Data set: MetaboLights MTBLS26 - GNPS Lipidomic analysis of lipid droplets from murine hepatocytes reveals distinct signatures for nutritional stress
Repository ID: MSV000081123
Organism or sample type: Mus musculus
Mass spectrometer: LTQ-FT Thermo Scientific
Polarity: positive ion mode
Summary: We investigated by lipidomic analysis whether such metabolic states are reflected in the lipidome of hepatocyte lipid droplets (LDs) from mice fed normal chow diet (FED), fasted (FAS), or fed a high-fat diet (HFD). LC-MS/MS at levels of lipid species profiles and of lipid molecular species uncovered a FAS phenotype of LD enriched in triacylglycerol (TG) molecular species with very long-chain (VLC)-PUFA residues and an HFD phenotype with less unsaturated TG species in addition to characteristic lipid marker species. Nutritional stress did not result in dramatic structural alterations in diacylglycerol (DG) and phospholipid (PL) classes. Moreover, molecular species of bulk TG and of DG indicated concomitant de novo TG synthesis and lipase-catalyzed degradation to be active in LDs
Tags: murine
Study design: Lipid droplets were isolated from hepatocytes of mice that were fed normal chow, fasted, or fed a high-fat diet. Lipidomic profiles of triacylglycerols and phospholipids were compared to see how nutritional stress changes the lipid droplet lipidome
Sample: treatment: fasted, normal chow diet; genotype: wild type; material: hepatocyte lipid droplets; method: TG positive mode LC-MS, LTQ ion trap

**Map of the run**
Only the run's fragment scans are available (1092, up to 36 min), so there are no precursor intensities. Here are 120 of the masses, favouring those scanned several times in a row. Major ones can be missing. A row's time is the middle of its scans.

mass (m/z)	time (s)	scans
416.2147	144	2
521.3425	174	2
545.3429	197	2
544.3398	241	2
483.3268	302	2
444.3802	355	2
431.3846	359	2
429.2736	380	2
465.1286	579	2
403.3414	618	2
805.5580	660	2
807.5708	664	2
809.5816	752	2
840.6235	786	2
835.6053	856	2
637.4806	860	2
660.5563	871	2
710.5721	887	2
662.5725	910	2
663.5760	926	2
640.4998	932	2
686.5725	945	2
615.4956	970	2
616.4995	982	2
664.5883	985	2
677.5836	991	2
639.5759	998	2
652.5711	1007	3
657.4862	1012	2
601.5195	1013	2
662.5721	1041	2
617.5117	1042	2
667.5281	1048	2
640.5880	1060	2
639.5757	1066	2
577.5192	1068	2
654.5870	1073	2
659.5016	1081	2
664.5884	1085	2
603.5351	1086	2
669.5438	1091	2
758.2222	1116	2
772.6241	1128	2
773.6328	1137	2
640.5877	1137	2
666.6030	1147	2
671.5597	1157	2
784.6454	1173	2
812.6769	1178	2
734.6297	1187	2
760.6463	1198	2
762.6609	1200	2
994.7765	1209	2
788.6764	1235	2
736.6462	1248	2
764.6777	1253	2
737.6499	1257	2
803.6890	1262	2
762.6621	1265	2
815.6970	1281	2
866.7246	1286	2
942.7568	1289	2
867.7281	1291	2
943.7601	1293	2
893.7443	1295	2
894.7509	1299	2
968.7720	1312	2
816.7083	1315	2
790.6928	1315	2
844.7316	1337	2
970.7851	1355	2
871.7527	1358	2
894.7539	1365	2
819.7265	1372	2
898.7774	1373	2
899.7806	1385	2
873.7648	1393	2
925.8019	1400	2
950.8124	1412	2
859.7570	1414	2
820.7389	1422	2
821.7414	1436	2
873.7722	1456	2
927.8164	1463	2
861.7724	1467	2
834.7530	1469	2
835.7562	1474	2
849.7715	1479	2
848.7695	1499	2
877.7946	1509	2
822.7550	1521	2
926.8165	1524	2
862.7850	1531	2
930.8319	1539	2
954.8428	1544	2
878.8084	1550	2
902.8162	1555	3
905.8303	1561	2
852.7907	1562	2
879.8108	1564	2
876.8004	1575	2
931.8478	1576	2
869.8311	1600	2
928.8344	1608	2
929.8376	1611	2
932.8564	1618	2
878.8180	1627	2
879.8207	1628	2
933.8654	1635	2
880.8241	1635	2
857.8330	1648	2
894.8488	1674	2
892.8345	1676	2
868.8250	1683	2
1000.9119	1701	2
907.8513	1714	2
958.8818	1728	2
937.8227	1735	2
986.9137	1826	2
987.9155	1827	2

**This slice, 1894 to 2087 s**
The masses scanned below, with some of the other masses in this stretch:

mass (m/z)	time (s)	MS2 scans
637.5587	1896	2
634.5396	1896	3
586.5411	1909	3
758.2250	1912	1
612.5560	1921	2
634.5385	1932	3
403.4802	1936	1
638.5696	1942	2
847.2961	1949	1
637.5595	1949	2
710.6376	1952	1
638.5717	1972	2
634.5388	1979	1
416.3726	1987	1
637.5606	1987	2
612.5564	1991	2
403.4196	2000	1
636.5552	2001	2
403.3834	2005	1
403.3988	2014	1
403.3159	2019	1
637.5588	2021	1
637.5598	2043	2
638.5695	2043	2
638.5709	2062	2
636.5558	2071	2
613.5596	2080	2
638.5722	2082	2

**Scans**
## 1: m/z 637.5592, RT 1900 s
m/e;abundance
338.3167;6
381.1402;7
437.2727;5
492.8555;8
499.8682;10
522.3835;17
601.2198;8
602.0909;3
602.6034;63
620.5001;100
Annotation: Reads as inorganic or metal-containing ion.

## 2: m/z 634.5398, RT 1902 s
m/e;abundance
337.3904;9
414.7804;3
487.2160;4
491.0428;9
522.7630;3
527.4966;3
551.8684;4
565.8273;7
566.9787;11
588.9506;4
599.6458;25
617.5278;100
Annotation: Reads as inorganic or metal-containing ion.

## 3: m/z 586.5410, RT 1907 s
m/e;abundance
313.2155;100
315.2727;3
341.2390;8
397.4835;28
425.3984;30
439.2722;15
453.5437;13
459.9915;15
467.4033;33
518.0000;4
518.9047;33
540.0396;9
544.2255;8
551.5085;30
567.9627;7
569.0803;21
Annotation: Ion formula probably C35H72NO5+.

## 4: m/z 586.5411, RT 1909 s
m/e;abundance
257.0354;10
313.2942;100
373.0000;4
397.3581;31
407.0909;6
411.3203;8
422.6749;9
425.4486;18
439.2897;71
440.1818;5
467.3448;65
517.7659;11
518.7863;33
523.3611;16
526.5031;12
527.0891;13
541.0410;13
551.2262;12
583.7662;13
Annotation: Ion formula probably C35H72NO5+. A better scan would help confirm this. Some main peaks are unassigned, so the spectrum may be mixed.

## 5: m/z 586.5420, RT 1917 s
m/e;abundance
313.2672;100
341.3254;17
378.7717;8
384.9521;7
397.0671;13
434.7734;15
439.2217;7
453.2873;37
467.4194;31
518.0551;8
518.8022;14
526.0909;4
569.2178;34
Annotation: The ion is C35H72NO5+. Some main peaks are unassigned, so the spectrum may be mixed.

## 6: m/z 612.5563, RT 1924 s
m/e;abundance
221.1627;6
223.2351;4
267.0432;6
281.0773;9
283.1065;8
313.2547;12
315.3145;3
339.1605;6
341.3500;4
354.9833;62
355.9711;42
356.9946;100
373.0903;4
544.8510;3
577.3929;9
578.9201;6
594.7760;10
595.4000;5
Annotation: Ion formula probably C37H74NO5+. A better scan would help confirm this. Some main peaks are unassigned, so the spectrum may be mixed.

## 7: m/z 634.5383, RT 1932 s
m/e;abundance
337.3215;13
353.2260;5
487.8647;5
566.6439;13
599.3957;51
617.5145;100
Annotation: Ion formula probably C39H72NO5+.
Assigned peaks:
617.5145 C39H69O5+ (loss of NH3)

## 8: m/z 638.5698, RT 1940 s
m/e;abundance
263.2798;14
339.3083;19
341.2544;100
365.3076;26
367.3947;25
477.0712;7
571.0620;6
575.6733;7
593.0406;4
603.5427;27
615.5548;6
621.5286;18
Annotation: Ion formula probably C39H76NO5+. A better scan would help confirm this.
Assigned peaks:
365.3076 C23H41O3+
367.3947 C25H51O+

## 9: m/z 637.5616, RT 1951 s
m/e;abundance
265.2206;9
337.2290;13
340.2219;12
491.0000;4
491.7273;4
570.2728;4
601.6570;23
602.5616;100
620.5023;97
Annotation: Reads as inorganic or metal-containing ion.

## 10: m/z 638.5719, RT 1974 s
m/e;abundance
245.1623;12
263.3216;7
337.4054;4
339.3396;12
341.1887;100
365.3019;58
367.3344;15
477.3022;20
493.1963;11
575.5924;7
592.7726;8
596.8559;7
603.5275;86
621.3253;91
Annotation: Ion formula probably C39H76NO5+.

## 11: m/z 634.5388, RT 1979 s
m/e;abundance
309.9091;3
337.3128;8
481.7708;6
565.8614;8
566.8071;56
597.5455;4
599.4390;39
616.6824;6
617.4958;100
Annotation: Ion formula probably C37H73NNaO5+. This ion alone may not settle the call.

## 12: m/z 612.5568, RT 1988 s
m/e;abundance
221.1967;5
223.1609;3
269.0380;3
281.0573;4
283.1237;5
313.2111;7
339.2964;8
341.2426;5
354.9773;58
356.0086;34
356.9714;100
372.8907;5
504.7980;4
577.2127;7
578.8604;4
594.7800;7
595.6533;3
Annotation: Ion formula probably C37H74NO5+. Some main peaks are unassigned, so the spectrum may be mixed.

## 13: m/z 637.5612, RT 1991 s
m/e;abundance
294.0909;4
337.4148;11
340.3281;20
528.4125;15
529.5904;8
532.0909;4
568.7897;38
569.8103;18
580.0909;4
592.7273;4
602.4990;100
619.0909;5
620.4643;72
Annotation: Ion formula probably C39H74NO5+. The selected precursor is its M+1 isotope peak.

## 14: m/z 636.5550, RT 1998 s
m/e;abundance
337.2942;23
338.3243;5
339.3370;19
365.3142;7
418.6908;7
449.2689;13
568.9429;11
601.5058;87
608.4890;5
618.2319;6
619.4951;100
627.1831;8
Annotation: Ion formula probably C39H74NO5+. A better scan would help confirm this. Some main peaks are unassigned, so the spectrum may be mixed.

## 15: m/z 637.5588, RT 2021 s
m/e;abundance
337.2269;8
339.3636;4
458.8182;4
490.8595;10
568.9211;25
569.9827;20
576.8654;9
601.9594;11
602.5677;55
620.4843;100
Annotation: Reads as inorganic or metal-containing ion.

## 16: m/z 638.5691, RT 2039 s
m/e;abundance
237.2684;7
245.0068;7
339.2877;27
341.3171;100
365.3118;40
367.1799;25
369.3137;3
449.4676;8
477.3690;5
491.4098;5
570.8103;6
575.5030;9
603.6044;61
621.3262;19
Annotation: Ion formula probably C39H76NO5+. A better scan would help confirm this.

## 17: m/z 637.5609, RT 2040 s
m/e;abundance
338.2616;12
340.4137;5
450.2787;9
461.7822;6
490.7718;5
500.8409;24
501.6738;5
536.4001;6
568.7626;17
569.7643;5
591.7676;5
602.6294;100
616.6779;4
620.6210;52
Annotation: Reads as inorganic or metal-containing ion.

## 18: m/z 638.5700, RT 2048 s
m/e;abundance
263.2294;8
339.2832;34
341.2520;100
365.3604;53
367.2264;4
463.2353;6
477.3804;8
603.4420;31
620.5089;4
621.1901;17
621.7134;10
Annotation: Ion formula probably C39H76NO5+. A better scan would help confirm this. Some main peaks are unassigned, so the spectrum may be mixed.

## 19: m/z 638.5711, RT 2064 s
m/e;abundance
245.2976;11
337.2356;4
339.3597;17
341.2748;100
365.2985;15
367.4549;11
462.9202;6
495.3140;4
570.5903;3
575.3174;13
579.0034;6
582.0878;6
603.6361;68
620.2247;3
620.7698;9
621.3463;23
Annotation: Ion formula probably C39H76NO5+. Some main peaks are unassigned, so the spectrum may be mixed.

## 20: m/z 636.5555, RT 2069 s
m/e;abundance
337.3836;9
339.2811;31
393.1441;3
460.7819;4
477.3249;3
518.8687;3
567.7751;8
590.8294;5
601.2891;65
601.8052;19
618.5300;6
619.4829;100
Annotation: Ion formula probably C39H74NO5+. A better scan would help confirm this. Some main peaks are unassigned, so the spectrum may be mixed.

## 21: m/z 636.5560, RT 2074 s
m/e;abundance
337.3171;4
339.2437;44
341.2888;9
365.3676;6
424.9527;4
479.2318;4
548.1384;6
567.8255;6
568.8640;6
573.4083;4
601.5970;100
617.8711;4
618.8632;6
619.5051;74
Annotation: Ion formula probably C39H74NO5+. A better scan would help confirm this. Some main peaks are unassigned, so the spectrum may be mixed.

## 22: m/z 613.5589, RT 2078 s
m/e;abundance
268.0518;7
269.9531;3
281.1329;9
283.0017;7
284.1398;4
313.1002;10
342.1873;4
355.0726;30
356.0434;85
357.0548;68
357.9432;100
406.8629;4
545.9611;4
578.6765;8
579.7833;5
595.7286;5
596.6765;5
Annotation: Ion formula probably C37H74NO5+. The selected precursor is its M+1 isotope peak.

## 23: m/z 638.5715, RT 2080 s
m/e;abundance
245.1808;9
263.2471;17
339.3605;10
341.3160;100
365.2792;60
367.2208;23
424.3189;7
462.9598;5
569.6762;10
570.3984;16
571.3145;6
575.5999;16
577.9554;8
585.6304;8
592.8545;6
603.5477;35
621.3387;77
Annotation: Ion formula probably C39H76NO5+. A better scan would help confirm this. Some main peaks are unassigned, so the spectrum may be mixed.

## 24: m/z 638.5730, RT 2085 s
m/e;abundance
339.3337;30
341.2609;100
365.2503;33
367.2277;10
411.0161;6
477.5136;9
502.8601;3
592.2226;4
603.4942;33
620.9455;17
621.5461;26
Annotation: Ion formula probably C39H76NO5+. Some main peaks are unassigned, so the spectrum may be mixed.

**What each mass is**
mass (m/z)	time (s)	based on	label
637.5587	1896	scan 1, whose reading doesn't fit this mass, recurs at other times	unlabelled (perhaps background, or a peak's tail)
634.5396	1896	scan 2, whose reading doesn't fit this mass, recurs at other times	unlabelled (perhaps background, or a peak's tail)
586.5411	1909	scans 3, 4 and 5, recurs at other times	tentatively C35H72NO5+ (perhaps background, or a peak's tail)
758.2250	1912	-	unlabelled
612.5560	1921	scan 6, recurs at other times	tentatively C37H74NO5+ (the spectrum may be mixed) (perhaps background, or a peak's tail)
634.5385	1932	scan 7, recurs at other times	tentatively C39H72NO5+ (perhaps background, or a peak's tail)
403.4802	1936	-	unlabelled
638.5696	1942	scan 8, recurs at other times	tentatively C39H76NO5+ (perhaps background, or a peak's tail)
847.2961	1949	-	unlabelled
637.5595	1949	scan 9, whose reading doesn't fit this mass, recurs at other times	unlabelled (perhaps background, or a peak's tail)
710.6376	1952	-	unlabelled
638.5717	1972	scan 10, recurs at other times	tentatively C39H76NO5+ (perhaps background, or a peak's tail)
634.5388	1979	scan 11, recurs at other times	tentatively C37H73NNaO5+ (perhaps background, or a peak's tail)
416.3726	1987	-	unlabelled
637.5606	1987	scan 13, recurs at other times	perhaps an isotope peak of C39H74NO5+ (perhaps background, or a peak's tail)
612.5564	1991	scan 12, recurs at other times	tentatively C37H74NO5+ (the spectrum may be mixed) (perhaps background, or a peak's tail)
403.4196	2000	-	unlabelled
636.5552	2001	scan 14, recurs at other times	tentatively C39H74NO5+ (the spectrum may be mixed) (perhaps background, or a peak's tail)
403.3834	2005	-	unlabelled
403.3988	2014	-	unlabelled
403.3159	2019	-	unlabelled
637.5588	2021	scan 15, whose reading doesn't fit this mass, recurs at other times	unlabelled (perhaps background, or a peak's tail)
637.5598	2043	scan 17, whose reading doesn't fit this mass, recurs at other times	unlabelled (perhaps background, or a peak's tail)
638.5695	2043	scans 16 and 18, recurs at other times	tentatively C39H76NO5+ (perhaps background, or a peak's tail)
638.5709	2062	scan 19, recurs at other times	tentatively C39H76NO5+ (the spectrum may be mixed) (perhaps background, or a peak's tail)
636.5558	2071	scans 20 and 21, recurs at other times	tentatively C39H74NO5+ (the spectrum may be mixed) (perhaps background, or a peak's tail)
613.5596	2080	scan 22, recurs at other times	perhaps an isotope peak of C37H74NO5+ (perhaps background, or a peak's tail)
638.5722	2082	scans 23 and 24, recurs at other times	tentatively C39H76NO5+ (the spectrum may be mixed) (perhaps background, or a peak's tail)